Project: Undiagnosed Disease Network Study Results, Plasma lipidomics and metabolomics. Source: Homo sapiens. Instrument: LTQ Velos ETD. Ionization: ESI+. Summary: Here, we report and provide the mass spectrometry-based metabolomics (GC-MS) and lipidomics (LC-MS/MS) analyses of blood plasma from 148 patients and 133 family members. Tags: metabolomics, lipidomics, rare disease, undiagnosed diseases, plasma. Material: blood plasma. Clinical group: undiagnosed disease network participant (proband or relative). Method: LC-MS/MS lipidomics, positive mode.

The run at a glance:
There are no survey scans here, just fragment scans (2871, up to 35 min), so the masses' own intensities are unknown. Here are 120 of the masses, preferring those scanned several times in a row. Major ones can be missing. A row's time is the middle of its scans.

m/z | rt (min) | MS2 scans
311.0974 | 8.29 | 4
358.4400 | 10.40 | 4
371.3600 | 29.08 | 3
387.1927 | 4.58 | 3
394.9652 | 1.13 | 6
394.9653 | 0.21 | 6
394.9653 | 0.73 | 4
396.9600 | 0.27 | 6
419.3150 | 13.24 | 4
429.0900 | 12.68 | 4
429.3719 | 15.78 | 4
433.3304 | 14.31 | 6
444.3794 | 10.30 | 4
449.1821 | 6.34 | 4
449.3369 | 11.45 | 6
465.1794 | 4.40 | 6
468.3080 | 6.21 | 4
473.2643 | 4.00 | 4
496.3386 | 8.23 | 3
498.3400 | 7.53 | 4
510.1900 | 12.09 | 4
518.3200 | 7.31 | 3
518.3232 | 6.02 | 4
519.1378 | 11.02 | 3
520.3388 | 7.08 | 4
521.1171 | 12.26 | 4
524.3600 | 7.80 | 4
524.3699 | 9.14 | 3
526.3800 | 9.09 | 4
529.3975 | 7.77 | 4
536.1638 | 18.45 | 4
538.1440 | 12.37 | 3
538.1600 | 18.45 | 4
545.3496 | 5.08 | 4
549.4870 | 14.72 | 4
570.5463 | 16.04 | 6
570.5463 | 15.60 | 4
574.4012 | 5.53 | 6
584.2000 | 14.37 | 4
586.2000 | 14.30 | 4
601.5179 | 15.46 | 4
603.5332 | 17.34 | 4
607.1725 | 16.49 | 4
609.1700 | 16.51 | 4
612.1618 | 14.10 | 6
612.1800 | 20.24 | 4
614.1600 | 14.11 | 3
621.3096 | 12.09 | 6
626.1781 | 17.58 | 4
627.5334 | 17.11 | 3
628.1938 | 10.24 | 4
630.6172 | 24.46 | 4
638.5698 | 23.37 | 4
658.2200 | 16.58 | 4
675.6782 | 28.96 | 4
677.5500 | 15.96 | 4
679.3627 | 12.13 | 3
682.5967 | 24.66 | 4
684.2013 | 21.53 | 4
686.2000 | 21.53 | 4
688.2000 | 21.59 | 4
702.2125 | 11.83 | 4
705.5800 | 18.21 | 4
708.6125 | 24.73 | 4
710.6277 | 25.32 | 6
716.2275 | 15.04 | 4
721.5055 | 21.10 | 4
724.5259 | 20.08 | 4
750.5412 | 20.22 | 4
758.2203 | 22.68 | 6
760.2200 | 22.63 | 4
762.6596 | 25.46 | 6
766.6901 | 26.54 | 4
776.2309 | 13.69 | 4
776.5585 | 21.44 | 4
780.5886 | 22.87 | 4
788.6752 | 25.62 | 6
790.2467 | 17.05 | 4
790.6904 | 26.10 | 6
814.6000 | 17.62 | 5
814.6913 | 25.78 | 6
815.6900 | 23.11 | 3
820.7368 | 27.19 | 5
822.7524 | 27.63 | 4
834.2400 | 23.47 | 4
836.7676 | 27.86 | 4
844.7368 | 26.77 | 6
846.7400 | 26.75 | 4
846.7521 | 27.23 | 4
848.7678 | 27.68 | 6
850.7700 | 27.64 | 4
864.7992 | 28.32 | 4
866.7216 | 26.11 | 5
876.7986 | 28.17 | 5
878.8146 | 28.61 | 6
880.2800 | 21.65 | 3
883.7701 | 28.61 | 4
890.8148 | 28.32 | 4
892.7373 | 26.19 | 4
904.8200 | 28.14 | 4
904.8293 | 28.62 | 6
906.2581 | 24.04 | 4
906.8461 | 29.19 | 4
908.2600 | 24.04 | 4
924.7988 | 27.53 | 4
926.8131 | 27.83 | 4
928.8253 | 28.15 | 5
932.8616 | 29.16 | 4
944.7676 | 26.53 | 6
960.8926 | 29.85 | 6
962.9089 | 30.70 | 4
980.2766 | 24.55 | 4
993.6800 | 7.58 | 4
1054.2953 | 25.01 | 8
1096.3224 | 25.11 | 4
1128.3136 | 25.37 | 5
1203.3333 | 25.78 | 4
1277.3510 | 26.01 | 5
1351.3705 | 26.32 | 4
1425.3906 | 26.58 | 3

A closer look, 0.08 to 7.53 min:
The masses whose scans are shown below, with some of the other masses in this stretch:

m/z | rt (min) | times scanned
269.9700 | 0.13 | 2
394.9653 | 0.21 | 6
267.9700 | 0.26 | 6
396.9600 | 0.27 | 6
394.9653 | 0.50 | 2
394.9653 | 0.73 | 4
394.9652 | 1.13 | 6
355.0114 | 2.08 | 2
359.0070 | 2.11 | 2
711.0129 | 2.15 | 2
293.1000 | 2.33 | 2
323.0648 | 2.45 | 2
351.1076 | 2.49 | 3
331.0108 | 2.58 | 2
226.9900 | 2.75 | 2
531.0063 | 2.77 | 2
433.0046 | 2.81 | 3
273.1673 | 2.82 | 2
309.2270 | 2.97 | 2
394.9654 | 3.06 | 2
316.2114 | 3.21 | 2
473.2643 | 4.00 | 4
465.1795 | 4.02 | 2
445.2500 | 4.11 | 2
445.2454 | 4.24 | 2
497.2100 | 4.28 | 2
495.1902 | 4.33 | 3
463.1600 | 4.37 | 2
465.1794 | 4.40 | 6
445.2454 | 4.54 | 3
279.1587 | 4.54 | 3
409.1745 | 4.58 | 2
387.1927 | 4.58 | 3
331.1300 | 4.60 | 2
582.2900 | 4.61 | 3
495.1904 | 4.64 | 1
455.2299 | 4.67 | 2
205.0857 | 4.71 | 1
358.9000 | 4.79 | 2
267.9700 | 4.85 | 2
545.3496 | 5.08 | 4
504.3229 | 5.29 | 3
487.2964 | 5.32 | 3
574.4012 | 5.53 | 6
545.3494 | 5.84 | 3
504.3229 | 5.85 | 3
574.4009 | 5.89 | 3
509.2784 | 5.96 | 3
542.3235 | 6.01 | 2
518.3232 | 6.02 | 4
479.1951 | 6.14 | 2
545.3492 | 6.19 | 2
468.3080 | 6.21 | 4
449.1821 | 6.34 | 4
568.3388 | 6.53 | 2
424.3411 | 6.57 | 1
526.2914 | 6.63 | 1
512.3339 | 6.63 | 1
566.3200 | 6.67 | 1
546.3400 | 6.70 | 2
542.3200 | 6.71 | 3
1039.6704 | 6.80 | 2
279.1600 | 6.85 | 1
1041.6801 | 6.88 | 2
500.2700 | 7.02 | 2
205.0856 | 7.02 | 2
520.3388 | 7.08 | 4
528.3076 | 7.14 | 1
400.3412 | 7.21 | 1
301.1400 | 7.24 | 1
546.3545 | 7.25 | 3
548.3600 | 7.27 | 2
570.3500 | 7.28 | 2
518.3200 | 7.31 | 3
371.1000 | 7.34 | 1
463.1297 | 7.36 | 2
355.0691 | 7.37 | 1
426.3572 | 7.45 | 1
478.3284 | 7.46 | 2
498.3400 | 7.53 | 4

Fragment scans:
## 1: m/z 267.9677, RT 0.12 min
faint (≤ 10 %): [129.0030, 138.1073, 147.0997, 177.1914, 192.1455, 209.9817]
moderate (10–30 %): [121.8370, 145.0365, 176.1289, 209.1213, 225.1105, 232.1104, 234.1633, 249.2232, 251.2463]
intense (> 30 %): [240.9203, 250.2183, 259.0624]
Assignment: Likely inorganic or metal-containing ion. This scan alone may not settle the call. Confidence 0.78.

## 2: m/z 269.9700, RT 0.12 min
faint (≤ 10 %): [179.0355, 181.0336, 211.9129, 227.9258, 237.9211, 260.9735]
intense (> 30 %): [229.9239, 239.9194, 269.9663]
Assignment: Likely inorganic or metal-containing ion. Confidence 0.80.

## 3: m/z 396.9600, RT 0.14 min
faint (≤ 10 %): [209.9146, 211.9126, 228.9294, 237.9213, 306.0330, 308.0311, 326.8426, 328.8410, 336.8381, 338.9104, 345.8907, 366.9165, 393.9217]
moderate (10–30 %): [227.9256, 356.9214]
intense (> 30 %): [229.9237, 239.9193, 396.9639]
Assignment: Likely inorganic or metal-containing ion. Confidence 0.80.

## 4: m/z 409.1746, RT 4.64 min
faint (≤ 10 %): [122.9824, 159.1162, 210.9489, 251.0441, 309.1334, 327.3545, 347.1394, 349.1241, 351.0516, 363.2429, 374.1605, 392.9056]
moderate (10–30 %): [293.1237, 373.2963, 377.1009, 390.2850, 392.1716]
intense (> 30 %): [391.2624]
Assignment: Tentative composition C23H25N2O5+. Much of the strong signal is not assigned to this ion.

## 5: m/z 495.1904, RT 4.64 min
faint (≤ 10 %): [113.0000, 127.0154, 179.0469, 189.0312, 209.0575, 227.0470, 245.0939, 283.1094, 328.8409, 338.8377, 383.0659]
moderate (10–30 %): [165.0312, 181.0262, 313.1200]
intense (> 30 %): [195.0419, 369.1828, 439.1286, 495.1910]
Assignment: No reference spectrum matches. Tentative formulas, best first: C21H37O9P2+, score 0.65. If right, neutral C21H36O9P2, [M+H]+. If C21H37O9P2+: assigned product ions: 439.1286 C17H29O9P2+, 383.0659 C13H21O9P2+, 369.1828 C19H30O5P+, 313.1200 C15H22O5P+, 283.1094 C14H20O4P+, 245.0939 C11H18O4P+, 195.0419 C6H12O5P+, 181.0262 C5H10O5P+, 179.0469 C6H12O4P+, 165.0312 C5H10O4P+, 127.0154 C2H8O4P+. Mass differences fit C4H8 to 439.1286.

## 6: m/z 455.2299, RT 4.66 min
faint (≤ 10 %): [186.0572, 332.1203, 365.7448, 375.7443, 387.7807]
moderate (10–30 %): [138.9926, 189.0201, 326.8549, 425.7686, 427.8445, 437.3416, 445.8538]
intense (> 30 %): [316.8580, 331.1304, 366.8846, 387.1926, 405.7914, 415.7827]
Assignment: Tentative composition C25H27N8O+. This scan alone may not settle the call. Much of the strong signal is not assigned to this ion.

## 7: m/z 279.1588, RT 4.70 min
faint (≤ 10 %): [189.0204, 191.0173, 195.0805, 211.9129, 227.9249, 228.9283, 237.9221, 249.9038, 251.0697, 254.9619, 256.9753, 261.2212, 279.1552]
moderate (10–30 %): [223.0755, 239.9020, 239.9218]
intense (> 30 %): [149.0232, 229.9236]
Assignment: [M+H]+ of C16H22O4; probably Dibutyl phthalate, CCCCOC(=O)c1ccccc1C(=O)OCCCC or a near isomer. Much of the strong signal is not assigned to this ion.

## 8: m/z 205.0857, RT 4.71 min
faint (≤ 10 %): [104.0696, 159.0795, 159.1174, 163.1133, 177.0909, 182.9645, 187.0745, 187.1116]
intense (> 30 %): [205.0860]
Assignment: Tentative composition C12H13O3+.

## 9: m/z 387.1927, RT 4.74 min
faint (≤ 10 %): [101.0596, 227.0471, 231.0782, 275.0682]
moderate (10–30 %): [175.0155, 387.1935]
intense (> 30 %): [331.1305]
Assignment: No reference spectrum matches. Tentative formulas, best first: C19H32O6P+, score 0.23. Mass differences fit C4H8 to 331.1305.

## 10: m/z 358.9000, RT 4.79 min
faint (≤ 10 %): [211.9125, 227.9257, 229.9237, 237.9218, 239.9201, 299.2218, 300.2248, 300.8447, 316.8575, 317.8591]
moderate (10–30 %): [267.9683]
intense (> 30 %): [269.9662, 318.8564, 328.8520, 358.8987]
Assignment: Likely inorganic or metal-containing ion. Confidence 0.80.

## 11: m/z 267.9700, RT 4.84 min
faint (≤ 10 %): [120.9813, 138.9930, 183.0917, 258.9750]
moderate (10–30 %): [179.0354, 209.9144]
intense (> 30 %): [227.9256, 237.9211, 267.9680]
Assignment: Likely inorganic or metal-containing ion. Confidence 0.80.

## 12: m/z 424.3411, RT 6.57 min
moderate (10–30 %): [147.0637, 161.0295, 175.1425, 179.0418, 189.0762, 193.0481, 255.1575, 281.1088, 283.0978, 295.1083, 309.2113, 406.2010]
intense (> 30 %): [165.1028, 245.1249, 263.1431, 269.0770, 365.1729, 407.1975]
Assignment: Tentative composition C25H46NO4+. This scan alone may not settle the call. Much of the strong signal is not assigned to this ion.

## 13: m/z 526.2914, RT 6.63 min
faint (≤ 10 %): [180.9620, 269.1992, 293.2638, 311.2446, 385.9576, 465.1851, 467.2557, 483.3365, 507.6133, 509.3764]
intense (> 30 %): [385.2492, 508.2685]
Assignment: Composition C27H45NO7P+; not identified further. This scan alone may not settle the call. Much of the strong signal is not assigned to this ion.

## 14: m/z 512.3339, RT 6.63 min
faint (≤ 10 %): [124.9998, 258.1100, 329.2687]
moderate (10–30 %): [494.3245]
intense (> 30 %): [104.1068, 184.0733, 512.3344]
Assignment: Tentatively the lipid LPC 16:0;O (C24H50NO8P, [M+H]+). Confidence 0.97.
Annotated peaks: 512.3344 C24H51NO8P+ (precursor); 494.3245 C24H49NO7P+ (H2O lost); 258.1100 C8H21NO6P+; 184.0733 C5H15NO4P+; 104.1068 C5H14NO+

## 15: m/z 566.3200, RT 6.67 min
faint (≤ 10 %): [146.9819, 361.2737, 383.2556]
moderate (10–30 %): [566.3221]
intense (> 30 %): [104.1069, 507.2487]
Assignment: Probably LPC 20:4, C28H50NO7P, as [M+Na]+. Confidence 0.89.
Annotated peaks: 566.3221 C28H50NNaO7P+ (precursor); 507.2487 C25H41NaO7P+ (C3H9N lost); 146.9819 C2H5NaO4P+; 104.1069 C5H14NO+

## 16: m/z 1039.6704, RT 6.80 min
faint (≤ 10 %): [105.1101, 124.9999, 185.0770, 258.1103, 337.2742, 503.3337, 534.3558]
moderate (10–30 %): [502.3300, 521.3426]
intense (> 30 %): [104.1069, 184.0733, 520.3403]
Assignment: Tentative composition C52H101N2O14P2+. Confidence 0.84.
Annotated peaks: 184.0733 C5H15NO4P+; 104.1069 C5H14NO+

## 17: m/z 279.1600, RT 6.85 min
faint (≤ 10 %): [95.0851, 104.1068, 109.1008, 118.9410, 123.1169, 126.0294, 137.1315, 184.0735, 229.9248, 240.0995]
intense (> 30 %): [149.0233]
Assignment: [M+H]+ of C16H22O4; a weak lead is Dibutyl phthalate, CCCCOC(=O)c1ccccc1C(=O)OCCCC or something close to it. Confidence 0.51.
Annotated peaks: 149.0233 C8H5O3+ (C8H18O lost)

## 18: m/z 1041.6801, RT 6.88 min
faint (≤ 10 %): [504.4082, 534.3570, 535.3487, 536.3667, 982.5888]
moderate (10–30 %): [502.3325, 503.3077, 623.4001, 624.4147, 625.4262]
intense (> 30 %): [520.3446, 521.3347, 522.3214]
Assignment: Tentative composition C52H101N2O14P2+. The selected precursor is its M+2 isotope peak.

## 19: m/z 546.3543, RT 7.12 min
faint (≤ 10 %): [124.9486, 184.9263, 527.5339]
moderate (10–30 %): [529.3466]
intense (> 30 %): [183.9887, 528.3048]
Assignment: Tentative composition C28H53NO7P+. This scan alone may not settle the call. Much of the strong signal is not assigned to this ion.

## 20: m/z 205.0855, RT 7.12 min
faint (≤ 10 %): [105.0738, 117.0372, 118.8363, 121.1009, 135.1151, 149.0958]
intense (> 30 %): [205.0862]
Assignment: Tentative composition C12H13O3+.

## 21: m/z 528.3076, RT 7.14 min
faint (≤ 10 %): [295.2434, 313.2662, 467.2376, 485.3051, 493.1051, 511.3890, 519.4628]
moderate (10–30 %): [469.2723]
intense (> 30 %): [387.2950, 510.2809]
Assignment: Tentative composition C27H47NO7P+. Much of the strong signal is not assigned to this ion.

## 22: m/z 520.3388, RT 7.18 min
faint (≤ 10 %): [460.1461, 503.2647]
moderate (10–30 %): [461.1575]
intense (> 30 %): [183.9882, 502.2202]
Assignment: Tentative composition C26H51NO7P+. Much of the strong signal is not assigned to this ion.

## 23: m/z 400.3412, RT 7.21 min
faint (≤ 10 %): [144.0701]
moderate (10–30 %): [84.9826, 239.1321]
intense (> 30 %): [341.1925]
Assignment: Composition C23H46NO4+; not identified further. Much of the strong signal is not assigned to this ion.

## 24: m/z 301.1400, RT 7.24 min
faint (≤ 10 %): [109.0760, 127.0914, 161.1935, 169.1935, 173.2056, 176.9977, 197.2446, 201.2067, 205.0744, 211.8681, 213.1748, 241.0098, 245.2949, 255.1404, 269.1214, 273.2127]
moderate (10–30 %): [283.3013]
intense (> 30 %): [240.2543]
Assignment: Composition C16H22NaO4+; not identified further. Another ion of the same compound would help confirm this. Much of the strong signal is not assigned to this ion.

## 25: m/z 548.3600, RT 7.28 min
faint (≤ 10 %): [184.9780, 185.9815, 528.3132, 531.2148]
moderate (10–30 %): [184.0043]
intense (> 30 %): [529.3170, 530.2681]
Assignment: Tentative composition C28H53NO7P+. The selected precursor is its M+2 isotope peak.

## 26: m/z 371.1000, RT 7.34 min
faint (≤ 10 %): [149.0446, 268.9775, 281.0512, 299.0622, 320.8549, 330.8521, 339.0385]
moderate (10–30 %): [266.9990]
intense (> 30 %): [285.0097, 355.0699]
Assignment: Likely siloxane background ion. Confidence 0.95.

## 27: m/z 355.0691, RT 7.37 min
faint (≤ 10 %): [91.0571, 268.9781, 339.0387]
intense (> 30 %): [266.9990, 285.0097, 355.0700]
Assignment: Likely siloxane background ion. Confidence 0.95.

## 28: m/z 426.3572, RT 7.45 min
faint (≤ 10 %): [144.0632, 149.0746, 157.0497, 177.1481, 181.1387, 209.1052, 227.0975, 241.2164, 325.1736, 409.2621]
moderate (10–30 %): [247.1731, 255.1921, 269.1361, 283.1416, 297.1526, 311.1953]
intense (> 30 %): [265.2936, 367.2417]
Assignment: Tentative composition C25H48NO4+. Much of the strong signal is not assigned to this ion.

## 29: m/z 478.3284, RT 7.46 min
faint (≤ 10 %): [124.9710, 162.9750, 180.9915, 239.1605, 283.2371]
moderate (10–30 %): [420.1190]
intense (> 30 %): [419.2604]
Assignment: Composition C24H49NO6P+; not identified further. This scan alone may not settle the call. Much of the strong signal is not assigned to this ion.

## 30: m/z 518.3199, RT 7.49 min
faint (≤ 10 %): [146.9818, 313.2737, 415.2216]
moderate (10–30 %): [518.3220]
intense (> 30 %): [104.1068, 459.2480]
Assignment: Probably LPC 16:0, C24H50NO7P, as [M+Na]+. Confidence 0.73.
Annotated peaks: 518.3220 C24H50NNaO7P+ (precursor); 459.2480 C21H41NaO7P+ (C3H9N lost); 313.2737 C19H37O3+; 146.9818 C2H5NaO4P+; 104.1068 C5H14NO+

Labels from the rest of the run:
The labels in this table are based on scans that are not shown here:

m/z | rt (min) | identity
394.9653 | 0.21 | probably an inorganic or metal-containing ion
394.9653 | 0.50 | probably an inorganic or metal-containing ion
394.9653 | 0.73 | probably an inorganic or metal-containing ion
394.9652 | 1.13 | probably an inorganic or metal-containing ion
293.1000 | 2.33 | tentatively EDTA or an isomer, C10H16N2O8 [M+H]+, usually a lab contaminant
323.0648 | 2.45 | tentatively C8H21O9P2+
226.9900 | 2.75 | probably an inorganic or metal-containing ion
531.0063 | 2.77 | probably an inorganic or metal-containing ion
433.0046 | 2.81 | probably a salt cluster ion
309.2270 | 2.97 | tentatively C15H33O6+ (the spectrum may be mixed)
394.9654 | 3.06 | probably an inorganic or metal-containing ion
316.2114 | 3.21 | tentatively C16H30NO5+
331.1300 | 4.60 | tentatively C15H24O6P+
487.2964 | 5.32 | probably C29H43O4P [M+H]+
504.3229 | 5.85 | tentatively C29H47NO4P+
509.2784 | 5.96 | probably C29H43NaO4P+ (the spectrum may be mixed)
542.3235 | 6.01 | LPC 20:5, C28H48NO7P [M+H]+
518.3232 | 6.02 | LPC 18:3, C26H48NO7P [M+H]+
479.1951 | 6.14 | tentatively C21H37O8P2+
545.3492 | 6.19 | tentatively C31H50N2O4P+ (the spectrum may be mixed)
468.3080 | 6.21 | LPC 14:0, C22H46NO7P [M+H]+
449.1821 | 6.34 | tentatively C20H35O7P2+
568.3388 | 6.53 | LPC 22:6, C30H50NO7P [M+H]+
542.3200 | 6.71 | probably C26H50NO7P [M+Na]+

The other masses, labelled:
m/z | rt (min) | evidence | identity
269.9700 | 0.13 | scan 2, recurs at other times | probably an inorganic or metal-containing ion (perhaps background, or a peak's tail)
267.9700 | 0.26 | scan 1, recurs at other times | probably an inorganic or metal-containing ion (perhaps background, or a peak's tail)
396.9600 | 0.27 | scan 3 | probably an inorganic or metal-containing ion
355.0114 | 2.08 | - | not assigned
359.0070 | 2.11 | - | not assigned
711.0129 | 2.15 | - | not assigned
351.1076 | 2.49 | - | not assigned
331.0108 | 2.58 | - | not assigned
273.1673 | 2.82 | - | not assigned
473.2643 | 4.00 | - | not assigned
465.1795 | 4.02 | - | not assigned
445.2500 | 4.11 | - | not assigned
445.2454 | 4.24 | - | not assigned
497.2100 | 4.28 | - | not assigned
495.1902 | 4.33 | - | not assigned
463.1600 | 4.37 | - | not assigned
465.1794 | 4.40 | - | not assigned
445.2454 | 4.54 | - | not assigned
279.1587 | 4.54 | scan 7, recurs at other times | likely Dibutyl phthalate or an isomer, C16H22O4 [M+H]+ (the spectrum may be mixed), usually a lab contaminant (perhaps background, or a peak's tail)
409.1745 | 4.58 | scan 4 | tentatively C23H25N2O5+ (the spectrum may be mixed)
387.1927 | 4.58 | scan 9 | not assigned
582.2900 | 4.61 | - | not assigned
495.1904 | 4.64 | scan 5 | not assigned
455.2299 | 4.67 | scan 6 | tentatively C25H27N8O+ (the spectrum may be mixed)
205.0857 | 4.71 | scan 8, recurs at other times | tentatively C12H13O3+ (perhaps background, or a peak's tail)
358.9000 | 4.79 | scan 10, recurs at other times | probably an inorganic or metal-containing ion (perhaps background, or a peak's tail)
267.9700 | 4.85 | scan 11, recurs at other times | probably an inorganic or metal-containing ion (perhaps background, or a peak's tail)
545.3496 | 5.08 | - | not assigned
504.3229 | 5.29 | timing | probably [M+NH4]+ of the molecule that gives 487.2964 (C29H43O4P)
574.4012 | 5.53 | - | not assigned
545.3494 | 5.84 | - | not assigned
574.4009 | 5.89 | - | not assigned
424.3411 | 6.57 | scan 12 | tentatively C25H46NO4+ (the spectrum may be mixed)
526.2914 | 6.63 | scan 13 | probably C27H45NO7P+ (the spectrum may be mixed)
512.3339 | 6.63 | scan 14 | tentatively LPC 16:0;O, C24H50NO8P [M+H]+
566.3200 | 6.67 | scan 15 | likely LPC 20:4, C28H50NO7P [M+Na]+
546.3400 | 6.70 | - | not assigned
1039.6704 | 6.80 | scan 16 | tentatively C52H101N2O14P2+
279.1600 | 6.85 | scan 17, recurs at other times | tentatively Dibutyl phthalate or an isomer, C16H22O4 [M+H]+, usually a lab contaminant (perhaps background, or a peak's tail)
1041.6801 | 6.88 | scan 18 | perhaps an isotope peak of C52H101N2O14P2+
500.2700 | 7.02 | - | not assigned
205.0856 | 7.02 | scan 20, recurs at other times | tentatively C12H13O3+ (perhaps background, or a peak's tail)
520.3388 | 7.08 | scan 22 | tentatively C26H51NO7P+ (the spectrum may be mixed)
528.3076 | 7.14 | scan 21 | tentatively C27H47NO7P+ (the spectrum may be mixed)
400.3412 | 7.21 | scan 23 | probably C23H46NO4+ (the spectrum may be mixed)
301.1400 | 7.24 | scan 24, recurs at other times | probably C16H22NaO4+ (the spectrum may be mixed) (perhaps background, or a peak's tail)
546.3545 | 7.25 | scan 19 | tentatively C28H53NO7P+ (the spectrum may be mixed)
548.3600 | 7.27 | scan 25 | perhaps an isotope peak of C28H53NO7P+
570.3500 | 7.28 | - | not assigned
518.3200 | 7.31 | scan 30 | likely LPC 16:0, C24H50NO7P [M+Na]+
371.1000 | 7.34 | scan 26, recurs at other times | probably a siloxane background ion (perhaps background, or a peak's tail)
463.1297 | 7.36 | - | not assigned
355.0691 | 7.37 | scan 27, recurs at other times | probably a siloxane background ion (perhaps background, or a peak's tail)
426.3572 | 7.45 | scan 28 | tentatively C25H48NO4+ (the spectrum may be mixed)
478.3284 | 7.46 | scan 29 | probably C24H49NO6P+ (the spectrum may be mixed)
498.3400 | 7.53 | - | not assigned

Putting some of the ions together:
- At 5.32 min, 2 masses probably come from one molecule, C29H43O4P: 487.2964 [M+H]+ and 504.3229 [M+NH4]+.